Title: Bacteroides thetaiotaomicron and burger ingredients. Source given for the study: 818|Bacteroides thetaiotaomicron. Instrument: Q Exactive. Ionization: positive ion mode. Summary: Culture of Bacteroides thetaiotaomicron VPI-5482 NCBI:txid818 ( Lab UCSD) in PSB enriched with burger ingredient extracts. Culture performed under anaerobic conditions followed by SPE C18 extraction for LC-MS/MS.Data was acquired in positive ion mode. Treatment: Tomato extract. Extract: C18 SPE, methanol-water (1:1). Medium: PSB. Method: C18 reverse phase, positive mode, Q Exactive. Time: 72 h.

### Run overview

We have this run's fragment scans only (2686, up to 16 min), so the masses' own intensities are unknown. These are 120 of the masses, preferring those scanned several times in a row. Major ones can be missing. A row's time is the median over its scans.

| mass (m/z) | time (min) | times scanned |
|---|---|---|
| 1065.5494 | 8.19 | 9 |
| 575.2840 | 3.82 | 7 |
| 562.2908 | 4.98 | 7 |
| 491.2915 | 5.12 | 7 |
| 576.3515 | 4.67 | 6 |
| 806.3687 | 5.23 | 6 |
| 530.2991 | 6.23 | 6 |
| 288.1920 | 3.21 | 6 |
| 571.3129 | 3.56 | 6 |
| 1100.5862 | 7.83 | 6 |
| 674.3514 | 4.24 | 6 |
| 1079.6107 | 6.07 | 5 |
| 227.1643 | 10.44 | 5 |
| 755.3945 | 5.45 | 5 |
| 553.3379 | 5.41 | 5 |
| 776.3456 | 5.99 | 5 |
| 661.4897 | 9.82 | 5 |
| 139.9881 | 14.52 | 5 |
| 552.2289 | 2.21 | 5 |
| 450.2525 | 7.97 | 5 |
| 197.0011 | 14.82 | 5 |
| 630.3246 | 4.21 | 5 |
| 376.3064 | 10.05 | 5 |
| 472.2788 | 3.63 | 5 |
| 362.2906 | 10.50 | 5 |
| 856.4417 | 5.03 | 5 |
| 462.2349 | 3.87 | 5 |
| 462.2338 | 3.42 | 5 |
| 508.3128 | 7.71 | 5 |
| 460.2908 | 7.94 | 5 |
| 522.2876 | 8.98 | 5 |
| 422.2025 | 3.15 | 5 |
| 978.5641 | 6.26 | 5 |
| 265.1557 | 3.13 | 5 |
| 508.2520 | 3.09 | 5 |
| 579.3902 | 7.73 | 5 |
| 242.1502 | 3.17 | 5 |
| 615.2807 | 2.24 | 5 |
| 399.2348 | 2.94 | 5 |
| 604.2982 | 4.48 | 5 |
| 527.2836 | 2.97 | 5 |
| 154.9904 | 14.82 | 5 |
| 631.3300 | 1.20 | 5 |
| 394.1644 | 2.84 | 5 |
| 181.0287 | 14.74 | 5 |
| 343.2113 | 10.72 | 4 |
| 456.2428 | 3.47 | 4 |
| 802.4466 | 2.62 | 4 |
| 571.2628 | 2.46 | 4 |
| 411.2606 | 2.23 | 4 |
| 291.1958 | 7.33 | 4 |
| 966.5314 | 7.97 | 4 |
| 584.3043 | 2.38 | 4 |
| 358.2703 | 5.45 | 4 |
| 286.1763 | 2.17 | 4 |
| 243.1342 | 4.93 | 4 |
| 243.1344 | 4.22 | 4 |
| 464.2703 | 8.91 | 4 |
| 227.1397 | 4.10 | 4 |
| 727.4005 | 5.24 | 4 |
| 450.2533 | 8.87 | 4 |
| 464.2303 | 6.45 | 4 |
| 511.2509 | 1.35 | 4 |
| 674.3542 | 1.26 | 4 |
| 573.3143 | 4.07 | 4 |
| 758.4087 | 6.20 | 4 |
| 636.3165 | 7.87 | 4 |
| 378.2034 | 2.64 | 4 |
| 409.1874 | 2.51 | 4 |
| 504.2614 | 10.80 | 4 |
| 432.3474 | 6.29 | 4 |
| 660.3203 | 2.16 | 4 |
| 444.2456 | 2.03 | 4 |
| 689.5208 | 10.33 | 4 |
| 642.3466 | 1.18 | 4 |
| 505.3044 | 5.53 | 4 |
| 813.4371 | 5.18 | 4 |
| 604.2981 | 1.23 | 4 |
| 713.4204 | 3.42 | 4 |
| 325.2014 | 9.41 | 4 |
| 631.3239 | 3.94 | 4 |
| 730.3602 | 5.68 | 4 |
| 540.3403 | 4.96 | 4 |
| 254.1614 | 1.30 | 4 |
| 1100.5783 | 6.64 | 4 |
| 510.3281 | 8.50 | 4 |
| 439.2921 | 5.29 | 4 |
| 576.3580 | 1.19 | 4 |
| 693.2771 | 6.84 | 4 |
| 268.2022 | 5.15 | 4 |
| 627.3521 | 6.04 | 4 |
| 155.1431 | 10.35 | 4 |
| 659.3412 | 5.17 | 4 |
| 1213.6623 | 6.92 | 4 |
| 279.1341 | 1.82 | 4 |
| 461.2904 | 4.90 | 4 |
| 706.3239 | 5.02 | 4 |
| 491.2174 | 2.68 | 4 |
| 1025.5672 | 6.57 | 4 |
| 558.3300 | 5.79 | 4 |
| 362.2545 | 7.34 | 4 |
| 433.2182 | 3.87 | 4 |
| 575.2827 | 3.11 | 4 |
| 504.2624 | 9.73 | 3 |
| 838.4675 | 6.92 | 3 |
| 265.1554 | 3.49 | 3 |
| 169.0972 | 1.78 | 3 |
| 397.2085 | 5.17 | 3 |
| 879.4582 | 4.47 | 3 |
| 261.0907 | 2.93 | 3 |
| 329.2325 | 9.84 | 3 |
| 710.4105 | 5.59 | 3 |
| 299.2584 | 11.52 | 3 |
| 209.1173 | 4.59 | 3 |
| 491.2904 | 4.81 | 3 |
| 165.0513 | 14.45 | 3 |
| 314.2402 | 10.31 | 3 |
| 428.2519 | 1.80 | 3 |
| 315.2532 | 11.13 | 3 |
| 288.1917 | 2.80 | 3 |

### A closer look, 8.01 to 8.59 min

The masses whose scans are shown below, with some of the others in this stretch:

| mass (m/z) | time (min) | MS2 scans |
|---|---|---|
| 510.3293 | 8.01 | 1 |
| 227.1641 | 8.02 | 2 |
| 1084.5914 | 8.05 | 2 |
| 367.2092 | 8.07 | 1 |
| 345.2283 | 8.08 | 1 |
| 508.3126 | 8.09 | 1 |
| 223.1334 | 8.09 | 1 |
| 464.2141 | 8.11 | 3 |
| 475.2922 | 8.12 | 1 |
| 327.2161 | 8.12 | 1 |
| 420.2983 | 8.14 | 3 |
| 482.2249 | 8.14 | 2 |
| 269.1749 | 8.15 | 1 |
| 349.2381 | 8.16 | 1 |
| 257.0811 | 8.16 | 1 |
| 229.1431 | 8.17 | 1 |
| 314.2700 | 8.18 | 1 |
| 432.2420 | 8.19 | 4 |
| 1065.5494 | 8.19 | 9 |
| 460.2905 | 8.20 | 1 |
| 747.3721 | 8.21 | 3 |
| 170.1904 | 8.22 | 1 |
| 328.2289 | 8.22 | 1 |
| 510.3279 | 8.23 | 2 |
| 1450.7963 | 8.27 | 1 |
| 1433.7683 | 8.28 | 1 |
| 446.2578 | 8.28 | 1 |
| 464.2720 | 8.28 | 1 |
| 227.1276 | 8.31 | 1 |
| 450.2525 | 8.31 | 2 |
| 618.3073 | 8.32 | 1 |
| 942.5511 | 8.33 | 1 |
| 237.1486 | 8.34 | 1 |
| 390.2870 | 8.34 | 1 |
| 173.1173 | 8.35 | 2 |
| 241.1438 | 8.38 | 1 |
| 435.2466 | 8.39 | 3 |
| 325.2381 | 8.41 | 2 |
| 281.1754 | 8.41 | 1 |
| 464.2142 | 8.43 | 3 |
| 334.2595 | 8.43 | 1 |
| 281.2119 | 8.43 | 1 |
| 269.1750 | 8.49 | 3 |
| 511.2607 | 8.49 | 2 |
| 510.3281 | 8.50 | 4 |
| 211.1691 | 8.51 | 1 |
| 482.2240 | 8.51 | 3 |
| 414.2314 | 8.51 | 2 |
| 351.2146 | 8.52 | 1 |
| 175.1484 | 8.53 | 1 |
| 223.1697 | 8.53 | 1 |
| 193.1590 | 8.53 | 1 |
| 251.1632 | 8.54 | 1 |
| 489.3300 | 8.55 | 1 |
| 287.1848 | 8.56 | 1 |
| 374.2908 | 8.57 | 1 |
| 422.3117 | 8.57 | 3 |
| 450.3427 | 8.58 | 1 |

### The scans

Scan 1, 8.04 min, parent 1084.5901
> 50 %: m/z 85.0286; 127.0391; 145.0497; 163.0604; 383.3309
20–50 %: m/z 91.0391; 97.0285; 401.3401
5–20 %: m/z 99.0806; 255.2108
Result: C51H90NO23+; most likely C51H86O23 as [M+NH4]+. No structure assigned. (p = 0.98). Likely class: Steroids and steroid derivatives.
Fragment ions: m/z 85.0286 C4H5O2+; m/z 91.0391 C3H7O3+; m/z 97.0285 C5H5O2+; m/z 99.0806 C6H11O+; m/z 127.0391 C6H7O3+; m/z 145.0497 C6H9O4+; m/z 163.0604 C6H11O5+; m/z 255.2108 C19H27+; m/z 383.3309 C27H43O+

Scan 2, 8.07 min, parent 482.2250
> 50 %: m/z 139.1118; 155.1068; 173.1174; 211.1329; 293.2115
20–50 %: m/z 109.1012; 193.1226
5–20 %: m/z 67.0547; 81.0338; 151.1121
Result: By mass alone: 173.1174 C9H17O3+, 155.1068 C9H15O2+, 151.1121 C10H15O+, 139.1118 C9H15O+, 109.1012 C8H13+, 81.0338 C5H5O+, 67.0547 C5H7+. Ranked ion formulas (unconfirmed): C20H36NO12+, score 0.25. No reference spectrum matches.

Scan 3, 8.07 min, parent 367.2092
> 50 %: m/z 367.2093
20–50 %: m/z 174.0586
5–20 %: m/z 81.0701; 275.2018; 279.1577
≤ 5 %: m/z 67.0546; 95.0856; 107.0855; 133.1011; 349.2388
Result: By mass alone: 133.1011 C10H13+, 107.0855 C8H11+, 95.0856 C7H11+, 81.0701 C6H9+, 67.0546 C5H7+. No confident formula. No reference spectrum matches.

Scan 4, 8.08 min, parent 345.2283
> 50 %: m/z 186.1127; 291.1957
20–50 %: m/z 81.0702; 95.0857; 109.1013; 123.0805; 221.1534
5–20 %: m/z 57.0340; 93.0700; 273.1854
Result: Ion formula C18H33O6+; adduct and structure open. This ion alone may not settle the call. (p = 0.94).
Fragment ions: m/z 57.0340 C3H5O+; m/z 81.0702 C6H9+; m/z 93.0700 C7H9+; m/z 95.0857 C7H11+; m/z 109.1013 C8H13+; m/z 123.0805 C8H11O+; m/z 273.1854 C18H25O2+; m/z 291.1957 C18H27O3+ (3 H2O lost)

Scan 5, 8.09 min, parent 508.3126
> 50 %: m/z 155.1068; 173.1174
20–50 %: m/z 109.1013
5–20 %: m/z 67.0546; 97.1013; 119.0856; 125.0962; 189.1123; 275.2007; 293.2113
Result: Best ion formula, uncertain: C24H46NO10+. (p = 0.78).
Fragment ions: m/z 67.0546 C5H7+; m/z 97.1013 C7H13+; m/z 109.1013 C8H13+; m/z 119.0856 C9H11+; m/z 125.0962 C8H13O+; m/z 155.1068 C9H15O2+; m/z 173.1174 C9H17O3+; m/z 189.1123 C9H17O4+; m/z 275.2007 C18H27O2+

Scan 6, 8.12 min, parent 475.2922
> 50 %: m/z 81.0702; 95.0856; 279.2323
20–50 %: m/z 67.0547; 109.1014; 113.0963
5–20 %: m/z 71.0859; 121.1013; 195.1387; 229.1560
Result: Best ion formula, uncertain: C25H39N4O5+. The call may need more than this one scan. (p = 0.64).
Fragment ions: m/z 67.0547 C5H7+; m/z 71.0859 C5H11+; m/z 81.0702 C6H9+; m/z 95.0856 C7H11+; m/z 109.1014 C8H13+; m/z 113.0963 C7H13O+; m/z 121.1013 C9H13+; m/z 195.1387 C12H19O2+; m/z 279.2323 C18H31O2+

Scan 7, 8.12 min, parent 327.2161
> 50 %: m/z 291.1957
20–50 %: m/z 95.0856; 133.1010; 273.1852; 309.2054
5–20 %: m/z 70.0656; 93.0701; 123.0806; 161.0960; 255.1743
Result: Losses from the precursor: H2O to 309.2054, 2 H2O to 291.1957, 3 H2O to 273.1852. By mass alone: 133.1010 C10H13+, 123.0806 C8H11O+, 95.0856 C7H11+, 93.0701 C7H9+, 70.0656 C4H8N+. Possible markers: 70.0656 (proline immonium). No confident formula. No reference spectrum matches.

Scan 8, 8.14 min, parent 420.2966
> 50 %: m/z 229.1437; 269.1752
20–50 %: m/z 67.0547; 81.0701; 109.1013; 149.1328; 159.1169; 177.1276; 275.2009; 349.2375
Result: C21H42NO7+; most likely C21H38O7 as [M+NH4]+. No structure assigned. (p = 0.81).
Fragment ions: m/z 67.0547 C5H7+; m/z 81.0701 C6H9+; m/z 109.1013 C8H13+; m/z 149.1328 C11H17+; m/z 159.1169 C12H15+; m/z 177.1276 C12H17O+; m/z 229.1437 C12H21O4+; m/z 275.2009 C18H27O2+; m/z 349.2375 C21H33O4+

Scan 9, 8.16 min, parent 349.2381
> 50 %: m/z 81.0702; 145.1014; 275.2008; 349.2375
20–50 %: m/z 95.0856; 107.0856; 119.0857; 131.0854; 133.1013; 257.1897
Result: Ion formula C21H33O4+; adduct and structure open. (p = 1.00).
Fragment ions: m/z 81.0702 C6H9+; m/z 95.0856 C7H11+; m/z 107.0856 C8H11+; m/z 119.0857 C9H11+; m/z 131.0854 C10H11+; m/z 133.1013 C10H13+; m/z 145.1014 C11H13+; m/z 257.1897 C18H25O+ (C3H8O3 lost); m/z 275.2008 C18H27O2+ (C3H6O2 lost); m/z 349.2375 C21H33O4+ precursor

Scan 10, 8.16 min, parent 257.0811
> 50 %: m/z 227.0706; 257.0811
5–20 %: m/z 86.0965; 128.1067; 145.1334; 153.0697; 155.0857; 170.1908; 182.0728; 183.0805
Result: Losses from the precursor: CH2O to 227.0706, C2H2O3 to 183.0805. By mass alone: 155.0857 C12H11+, 86.0965 C5H12N+. No confident formula. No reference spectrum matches.

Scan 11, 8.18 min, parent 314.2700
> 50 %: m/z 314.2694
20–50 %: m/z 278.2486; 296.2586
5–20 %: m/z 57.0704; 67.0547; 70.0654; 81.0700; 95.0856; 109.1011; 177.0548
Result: Ion formula C18H36NO3+; adduct and structure open. (p = 0.99).
Fragment ions: m/z 57.0704 C4H9+; m/z 67.0547 C5H7+; m/z 70.0654 C4H8N+; m/z 81.0700 C6H9+; m/z 95.0856 C7H11+; m/z 109.1011 C8H13+; m/z 278.2486 C18H32NO+ (2 H2O lost); m/z 296.2586 C18H34NO2+ (H2O lost); m/z 314.2694 C18H36NO3+ precursor

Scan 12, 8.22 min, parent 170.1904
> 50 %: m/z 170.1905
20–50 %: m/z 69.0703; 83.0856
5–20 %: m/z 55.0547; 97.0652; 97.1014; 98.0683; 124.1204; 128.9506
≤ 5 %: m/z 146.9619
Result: Best ion formula, uncertain: C11H24N+. The call may need more than this one scan. (p = 0.84).
Fragment ions: m/z 55.0547 C4H7+; m/z 69.0703 C5H9+; m/z 83.0856 C6H11+ (C5H13N lost); m/z 97.1014 C7H13+ (C4H11N lost); m/z 170.1905 C11H24N+ precursor

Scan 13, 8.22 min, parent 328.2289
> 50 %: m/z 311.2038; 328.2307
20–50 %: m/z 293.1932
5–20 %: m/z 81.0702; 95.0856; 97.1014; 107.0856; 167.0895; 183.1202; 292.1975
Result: Best ion formula, uncertain: C18H34NO2S+. (p = 0.78).
Fragment ions: m/z 81.0702 C6H9+; m/z 95.0856 C7H11+; m/z 97.1014 C7H13+; m/z 107.0856 C8H11+; m/z 167.0895 C10H15S+; m/z 183.1202 C11H19S+; m/z 293.1932 C18H29OS+ (H2O + NH3 lost); m/z 311.2038 C18H31O2S+ (NH3 lost); m/z 328.2307 C18H34NO2S+ precursor

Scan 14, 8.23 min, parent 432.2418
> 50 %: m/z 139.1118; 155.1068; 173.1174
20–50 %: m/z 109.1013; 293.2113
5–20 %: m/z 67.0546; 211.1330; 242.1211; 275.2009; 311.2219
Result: Best ion formula, uncertain: C21H38NO6S+. This ion alone may not settle the call. (p = 0.85).
Fragment ions: m/z 67.0546 C5H7+; m/z 109.1013 C8H13+; m/z 139.1118 C9H15O+; m/z 155.1068 C9H15O2+; m/z 173.1174 C9H17O3+; m/z 211.1330 C12H19O3+; m/z 242.1211 C12H20NO2S+; m/z 275.2009 C18H27O2+; m/z 293.2113 C18H29O3+; m/z 311.2219 C18H31O4+

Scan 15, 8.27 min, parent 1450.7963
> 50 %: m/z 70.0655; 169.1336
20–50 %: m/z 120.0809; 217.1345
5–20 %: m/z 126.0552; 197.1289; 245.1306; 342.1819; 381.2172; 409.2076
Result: By mass alone: 169.1336 C9H17N2O+, 126.0552 C6H8NO2+, 120.0809 C8H10N+, 70.0655 C4H8N+. Possible markers: 120.0809 (phenylalanine immonium), 70.0655 (proline immonium). No confident formula. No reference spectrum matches.

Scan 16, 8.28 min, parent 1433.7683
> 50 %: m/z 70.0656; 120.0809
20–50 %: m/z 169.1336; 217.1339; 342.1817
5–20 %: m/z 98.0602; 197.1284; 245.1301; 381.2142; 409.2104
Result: By mass alone: 169.1336 C9H17N2O+, 120.0809 C8H10N+, 98.0602 C5H8NO+, 70.0656 C4H8N+. Possible markers: 120.0809 (phenylalanine immonium), 70.0656 (proline immonium). No confident formula. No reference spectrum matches.

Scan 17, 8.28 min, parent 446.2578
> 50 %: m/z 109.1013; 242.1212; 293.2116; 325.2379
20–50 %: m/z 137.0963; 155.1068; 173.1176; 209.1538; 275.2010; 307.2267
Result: Ranked ion formulas (unconfirmed): C22H40NO6S+, score 0.84. Assuming C22H40NO6S+: assigned ions: 325.2379 C19H33O4+, 307.2267 C19H31O3+, 293.2116 C18H29O3+, 275.2010 C18H27O2+, 242.1212 C12H20NO2S+, 209.1538 C13H21O2+, 173.1176 C9H17O3+, 155.1068 C9H15O2+, 137.0963 C9H13O+, 109.1013 C8H13+. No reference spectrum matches.

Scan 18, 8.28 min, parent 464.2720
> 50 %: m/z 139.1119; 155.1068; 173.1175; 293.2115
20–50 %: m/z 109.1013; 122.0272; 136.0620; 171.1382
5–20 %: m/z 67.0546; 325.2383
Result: By mass alone: 173.1175 C9H17O3+, 171.1382 C10H19O2+, 155.1068 C9H15O2+, 139.1119 C9H15O+, 136.0620 C5H6N5+, 109.1013 C8H13+, 67.0546 C5H7+. Possible markers: 136.0620 (protonated adenine). Ranked ion formulas (unconfirmed): C19H38N5O8+, score 0.14. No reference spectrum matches.

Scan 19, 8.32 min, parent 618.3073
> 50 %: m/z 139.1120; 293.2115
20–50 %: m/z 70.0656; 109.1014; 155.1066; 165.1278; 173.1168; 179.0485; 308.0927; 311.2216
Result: By mass alone: 165.1278 C11H17O+, 155.1066 C9H15O2+, 139.1120 C9H15O+, 109.1014 C8H13+, 70.0656 C4H8N+. Possible markers: 70.0656 (proline immonium). No confident formula. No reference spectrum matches.

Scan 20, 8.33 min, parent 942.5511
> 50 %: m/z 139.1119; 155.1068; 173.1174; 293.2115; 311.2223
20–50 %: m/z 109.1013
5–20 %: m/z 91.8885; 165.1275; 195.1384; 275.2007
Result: By mass alone: 173.1174 C9H17O3+, 165.1275 C11H17O+, 155.1068 C9H15O2+, 139.1119 C9H15O+, 109.1013 C8H13+. No confident formula. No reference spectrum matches.

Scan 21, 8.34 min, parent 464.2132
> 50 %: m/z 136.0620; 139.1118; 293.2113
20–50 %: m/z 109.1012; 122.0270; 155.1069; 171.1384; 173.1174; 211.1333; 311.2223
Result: By mass alone: 173.1174 C9H17O3+, 171.1384 C10H19O2+, 155.1069 C9H15O2+, 139.1118 C9H15O+, 136.0620 C5H6N5+, 109.1012 C8H13+. Possible markers: 136.0620 (protonated adenine). No confident formula. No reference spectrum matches.

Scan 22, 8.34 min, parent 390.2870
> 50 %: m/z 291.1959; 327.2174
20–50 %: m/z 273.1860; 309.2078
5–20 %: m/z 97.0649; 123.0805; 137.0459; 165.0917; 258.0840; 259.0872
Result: By mass alone: 165.0917 C10H13O2+, 137.0459 C5H5N4O+, 123.0805 C8H11O+, 97.0649 C6H9O+. No confident formula. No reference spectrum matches.

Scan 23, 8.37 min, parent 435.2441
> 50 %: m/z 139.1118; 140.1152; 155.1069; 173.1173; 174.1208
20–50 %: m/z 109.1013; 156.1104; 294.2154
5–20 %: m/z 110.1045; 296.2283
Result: By mass alone: 173.1173 C9H17O3+, 155.1069 C9H15O2+, 139.1118 C9H15O+, 109.1013 C8H13+. No confident formula. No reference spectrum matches.

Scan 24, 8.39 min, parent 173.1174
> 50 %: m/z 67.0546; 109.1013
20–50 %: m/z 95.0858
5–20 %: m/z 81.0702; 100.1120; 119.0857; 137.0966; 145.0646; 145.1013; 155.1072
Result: C9H17O3+; most likely C9H16O3 as [M+H]+. No structure assigned. (p = 0.85).
Fragment ions: m/z 67.0546 C5H7+; m/z 81.0702 C6H9+ (C3H8O3 lost); m/z 95.0858 C7H11+ (C2H6O3 lost); m/z 109.1013 C8H13+ (CH2O2 + H2O lost); m/z 119.0857 C9H11+ (3 H2O lost); m/z 137.0966 C9H13O+ (2 H2O lost); m/z 155.1072 C9H15O2+ (H2O lost)

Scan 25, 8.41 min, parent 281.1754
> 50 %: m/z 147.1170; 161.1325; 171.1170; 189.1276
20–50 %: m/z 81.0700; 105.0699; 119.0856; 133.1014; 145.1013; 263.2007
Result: Ion formula C16H25O4+; adduct and structure open. (p = 1.00).
Chance of each structure for C16H24O4 [M+H]+: 0.07 CC1CCCC=CC2CC(O)CC2C(O)C=CC(=O)O1; 0.93 not listed
Fragment ions: m/z 81.0700 C6H9+; m/z 105.0699 C8H9+; m/z 119.0856 C9H11+; m/z 133.1014 C10H13+; m/z 145.1013 C11H13+; m/z 147.1170 C11H15+; m/z 161.1325 C12H17+; m/z 171.1170 C13H15+; m/z 189.1276 C13H17O+ (C3H8O3 lost)

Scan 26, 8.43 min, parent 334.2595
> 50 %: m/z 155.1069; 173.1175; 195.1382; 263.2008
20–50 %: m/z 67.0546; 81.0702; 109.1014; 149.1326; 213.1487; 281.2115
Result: Ion formula C17H36NO5+; adduct and structure open. (p = 0.99).
Fragment ions: m/z 67.0546 C5H7+; m/z 81.0702 C6H9+; m/z 109.1014 C8H13+; m/z 149.1326 C11H17+; m/z 155.1069 C9H15O2+; m/z 173.1175 C9H17O3+; m/z 263.2008 C17H27O2+; m/z 281.2115 C17H29O3+ (2 H2O + NH3 lost)

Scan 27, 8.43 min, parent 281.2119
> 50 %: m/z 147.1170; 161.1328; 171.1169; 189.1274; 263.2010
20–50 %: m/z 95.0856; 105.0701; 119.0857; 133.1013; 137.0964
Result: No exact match. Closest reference: FA 18:3;O ([M+H]+ 295.2268), shifted by -14.0157 (-CH2). 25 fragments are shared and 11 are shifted. Formula C17H28O3, [M+H]+. The scaffold is a hypothesis.
Fragment ions: m/z 95.0856 C7H11+; m/z 105.0701 C8H9+; m/z 119.0857 C9H11+; m/z 133.1013 C10H13+; m/z 137.0964 C9H13O+; m/z 147.1170 C11H15+; m/z 161.1328 C12H17+; m/z 263.2010 C17H27O2+ (H2O lost)

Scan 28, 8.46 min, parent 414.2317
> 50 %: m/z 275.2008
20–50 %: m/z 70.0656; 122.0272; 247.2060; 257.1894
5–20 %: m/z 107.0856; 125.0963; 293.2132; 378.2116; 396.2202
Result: C21H36NO5S+; most likely C21H35NO5S as [M+H]+. No structure assigned. (p = 0.77).
Fragment ions: m/z 70.0656 C4H8N+; m/z 107.0856 C8H11+; m/z 122.0272 C3H8NO2S+; m/z 125.0963 C8H13O+; m/z 247.2060 C17H27O+; m/z 257.1894 C18H25O+; m/z 275.2008 C18H27O2+; m/z 378.2116 C21H32NO3S+ (2 H2O lost); m/z 396.2202 C21H34NO4S+ (H2O lost)

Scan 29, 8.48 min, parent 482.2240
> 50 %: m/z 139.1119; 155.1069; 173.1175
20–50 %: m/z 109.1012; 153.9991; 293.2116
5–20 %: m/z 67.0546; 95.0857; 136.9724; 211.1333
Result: Level 4: C20H32O12 | [M+NH4]+.
Fragment ions: m/z 67.0546 C5H7+; m/z 95.0857 C7H11+; m/z 109.1012 C8H13+; m/z 139.1119 C9H15O+; m/z 153.9991 C2H4NO7+; m/z 155.1069 C9H15O2+; m/z 173.1175 C9H17O3+; m/z 211.1333 C12H19O3+; m/z 293.2116 C18H29O3+

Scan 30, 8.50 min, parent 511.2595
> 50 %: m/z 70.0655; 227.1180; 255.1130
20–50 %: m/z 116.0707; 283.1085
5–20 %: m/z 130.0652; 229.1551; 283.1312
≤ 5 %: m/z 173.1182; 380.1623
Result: By mass alone: 130.0652 C9H8N+, 116.0707 C5H10NO2+, 70.0655 C4H8N+. Possible markers: 70.0655 (proline immonium). No confident formula. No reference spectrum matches.

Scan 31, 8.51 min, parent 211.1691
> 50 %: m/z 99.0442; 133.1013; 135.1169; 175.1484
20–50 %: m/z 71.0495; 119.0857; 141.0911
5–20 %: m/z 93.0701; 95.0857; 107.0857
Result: C13H23O2+; most likely C13H22O2 as [M+H]+. No structure assigned. (p = 0.95).
Fragment ions: m/z 71.0495 C4H7O+; m/z 93.0701 C7H9+; m/z 95.0857 C7H11+; m/z 99.0442 C5H7O2+; m/z 107.0857 C8H11+; m/z 133.1013 C10H13+; m/z 135.1169 C10H15+ (C3H8O2 lost); m/z 141.0911 C8H13O2+ (C5H10 lost); m/z 175.1484 C13H19+ (2 H2O lost)

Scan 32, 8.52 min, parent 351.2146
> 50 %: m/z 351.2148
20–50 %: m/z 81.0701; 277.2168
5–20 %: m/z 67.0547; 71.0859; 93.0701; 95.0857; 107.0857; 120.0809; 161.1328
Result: By mass alone: 161.1328 C12H17+, 120.0809 C8H10N+, 107.0857 C8H11+, 95.0857 C7H11+, 93.0701 C7H9+, 81.0701 C6H9+, 71.0859 C5H11+, 67.0547 C5H7+. Possible markers: 120.0809 (phenylalanine immonium). Ranked ion formulas (unconfirmed): C18H32NaO5+, score 0.33. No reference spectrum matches.

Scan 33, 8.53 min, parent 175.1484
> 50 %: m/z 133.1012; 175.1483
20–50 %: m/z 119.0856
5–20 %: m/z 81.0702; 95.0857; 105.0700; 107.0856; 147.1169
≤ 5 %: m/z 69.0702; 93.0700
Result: Elutes with scan 31, and the two masses fit one molecule, C13H22O2, as [M+H]+ there and [M+H-2H2O]+ here. The ion is then C13H19+.
Fragment ions: m/z 69.0702 C5H9+; m/z 81.0702 C6H9+ (C7H10 lost); m/z 93.0700 C7H9+ (C6H10 lost); m/z 95.0857 C7H11+ (C6H8 lost); m/z 105.0700 C8H9+ (C5H10 lost); m/z 107.0856 C8H11+ (C5H8 lost); m/z 119.0856 C9H11+ (C4H8 lost); m/z 133.1012 C10H13+ (C3H6 lost); m/z 147.1169 C11H15+ (C2H4 lost); m/z 175.1483 C13H19+ precursor

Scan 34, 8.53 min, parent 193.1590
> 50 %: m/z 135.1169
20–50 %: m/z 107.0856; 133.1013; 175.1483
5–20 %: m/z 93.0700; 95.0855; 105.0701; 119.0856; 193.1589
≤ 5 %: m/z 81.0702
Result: Appears at about the same time as scan 31, and together they fit one molecule, C13H22O2, as [M+H]+ there and [M+H-H2O]+ here. The ion is then C13H21O+.
Chance of each structure for C13H20O [M+H]+: 0.10 Ionone, CC(=O)C=CC1C(C)=CCCC1(C)C; 0.05 1-(3-methyl-6-prop-1-en-2-ylcyclohex-2-en-1-yl)propan-2-one, C=C(C)C1CCC(C)=CC1CC(C)=O; 0.04 pseudoionone, CC(=O)C=CC=C(C)CCC=C(C)C; 0.81 not listed
Fragment ions: m/z 81.0702 C6H9+; m/z 93.0700 C7H9+; m/z 95.0855 C7H11+ (C6H10O lost); m/z 105.0701 C8H9+ (C5H12O lost); m/z 107.0856 C8H11+ (C5H10O lost); m/z 119.0856 C9H11+ (C4H10O lost); m/z 133.1013 C10H13+ (C3H8O lost); m/z 135.1169 C10H15+ (C3H6O lost); m/z 175.1483 C13H19+ (H2O lost); m/z 193.1589 C13H21O+ precursor

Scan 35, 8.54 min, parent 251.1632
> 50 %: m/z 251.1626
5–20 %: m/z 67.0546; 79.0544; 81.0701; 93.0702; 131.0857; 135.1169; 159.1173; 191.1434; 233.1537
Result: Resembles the [M+H]+ spectrum of Rupestonic acid (C=C(C(=O)O)C1CCC(C)C2CC(=O)C(C)=C2C1, m/z 249.1485); the precursor differs by +H2. 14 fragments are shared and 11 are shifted. So [M+H]+ of C15H22O3. The link is tentative.
Fragment ions: m/z 67.0546 C5H7+; m/z 79.0544 C6H7+; m/z 81.0701 C6H9+; m/z 93.0702 C7H9+; m/z 131.0857 C10H11+; m/z 135.1169 C10H15+; m/z 159.1173 C12H15+ (C3H8O3 lost); m/z 191.1434 C13H19O+ (C2H4O2 lost); m/z 233.1537 C15H21O2+ (H2O lost); m/z 251.1626 C15H23O3+ precursor

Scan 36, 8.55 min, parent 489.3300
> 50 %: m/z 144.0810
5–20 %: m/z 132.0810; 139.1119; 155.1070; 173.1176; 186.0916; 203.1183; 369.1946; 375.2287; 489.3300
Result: C28H45N2O5+; most likely C28H44N2O5 as [M+H]+. No structure assigned. (p = 0.73).
Fragment ions: m/z 132.0810 C9H10N+; m/z 139.1119 C9H15O+; m/z 144.0810 C10H10N+; m/z 155.1070 C9H15O2+; m/z 173.1176 C9H17O3+; m/z 186.0916 C12H12NO+; m/z 203.1183 C12H15N2O+; m/z 375.2287 C21H31N2O4+; m/z 489.3300 C28H45N2O5+ precursor

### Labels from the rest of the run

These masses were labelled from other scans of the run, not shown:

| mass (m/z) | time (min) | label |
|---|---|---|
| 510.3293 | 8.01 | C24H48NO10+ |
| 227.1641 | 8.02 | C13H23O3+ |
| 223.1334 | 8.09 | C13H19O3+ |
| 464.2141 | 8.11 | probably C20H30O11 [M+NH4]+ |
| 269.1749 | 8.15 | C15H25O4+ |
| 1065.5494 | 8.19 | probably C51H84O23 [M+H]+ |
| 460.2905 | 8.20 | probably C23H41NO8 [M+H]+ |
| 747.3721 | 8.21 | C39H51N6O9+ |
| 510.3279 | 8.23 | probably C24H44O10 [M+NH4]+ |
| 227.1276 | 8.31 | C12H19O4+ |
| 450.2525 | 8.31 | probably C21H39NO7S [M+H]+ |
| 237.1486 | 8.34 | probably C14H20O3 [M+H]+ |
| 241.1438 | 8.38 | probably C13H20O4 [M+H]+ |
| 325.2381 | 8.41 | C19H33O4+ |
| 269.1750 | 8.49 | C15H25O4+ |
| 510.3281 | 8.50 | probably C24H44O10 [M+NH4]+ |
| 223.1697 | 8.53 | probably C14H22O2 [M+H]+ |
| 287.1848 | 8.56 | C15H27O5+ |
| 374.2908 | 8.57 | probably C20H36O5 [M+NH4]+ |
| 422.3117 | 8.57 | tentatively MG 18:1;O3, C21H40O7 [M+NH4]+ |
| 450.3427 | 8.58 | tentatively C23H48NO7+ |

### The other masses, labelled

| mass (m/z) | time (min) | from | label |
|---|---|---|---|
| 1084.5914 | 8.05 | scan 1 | probably C51H86O23 [M+NH4]+ |
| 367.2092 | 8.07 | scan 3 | not assigned |
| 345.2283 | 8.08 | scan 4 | probably C18H33O6+ |
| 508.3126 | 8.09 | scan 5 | tentatively C24H46NO10+ |
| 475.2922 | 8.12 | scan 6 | tentatively C25H39N4O5+ |
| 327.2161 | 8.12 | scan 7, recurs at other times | not assigned (perhaps background, or a peak's tail) |
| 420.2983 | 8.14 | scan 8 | probably C21H38O7 [M+NH4]+ |
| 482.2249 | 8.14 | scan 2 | not assigned |
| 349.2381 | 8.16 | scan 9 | C21H33O4+ |
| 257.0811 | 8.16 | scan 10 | not assigned |
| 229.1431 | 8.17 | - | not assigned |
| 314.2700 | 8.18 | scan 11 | C18H36NO3+ |
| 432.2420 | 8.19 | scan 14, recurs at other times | tentatively C21H38NO6S+ (perhaps background, or a peak's tail) |
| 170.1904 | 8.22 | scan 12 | tentatively C11H24N+ |
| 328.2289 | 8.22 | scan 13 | tentatively C18H34NO2S+ |
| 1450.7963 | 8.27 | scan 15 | not assigned |
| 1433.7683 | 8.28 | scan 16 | not assigned |
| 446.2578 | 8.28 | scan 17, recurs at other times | not assigned (perhaps background, or a peak's tail) |
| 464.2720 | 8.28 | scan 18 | not assigned |
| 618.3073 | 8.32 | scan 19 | not assigned |
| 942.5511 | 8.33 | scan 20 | not assigned |
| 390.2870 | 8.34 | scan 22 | not assigned |
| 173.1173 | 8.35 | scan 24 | probably C9H16O3 [M+H]+ |
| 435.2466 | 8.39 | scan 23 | not assigned |
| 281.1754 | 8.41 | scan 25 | C16H25O4+ |
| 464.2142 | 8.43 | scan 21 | not assigned |
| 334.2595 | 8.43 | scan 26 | C17H36NO5+ |
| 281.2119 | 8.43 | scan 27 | probably C17H28O3 [M+H]+ |
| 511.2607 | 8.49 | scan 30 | not assigned |
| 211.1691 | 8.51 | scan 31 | probably C13H22O2 [M+H]+ |
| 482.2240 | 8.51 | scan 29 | probably C20H32O12 [M+NH4]+ |
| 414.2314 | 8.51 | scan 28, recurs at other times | probably C21H35NO5S [M+H]+ (perhaps background, or a peak's tail) |
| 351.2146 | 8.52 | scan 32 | not assigned |
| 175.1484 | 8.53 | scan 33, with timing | probably [M+H-2H2O]+ of the molecule that gives 211.1691 (C13H22O2) |
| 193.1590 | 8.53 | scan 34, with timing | probably [M+H-H2O]+ of the molecule that gives 211.1691 (C13H22O2) |
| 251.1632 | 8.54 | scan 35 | probably C15H22O3 [M+H]+ |
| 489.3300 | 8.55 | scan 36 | probably C28H44N2O5 [M+H]+ |

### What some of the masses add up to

- At 8.51 min, 3 masses probably come from one molecule, C13H22O2: 211.1691 [M+H]+, 193.1590 [M+H-H2O]+ and 175.1484 [M+H-2H2O]+.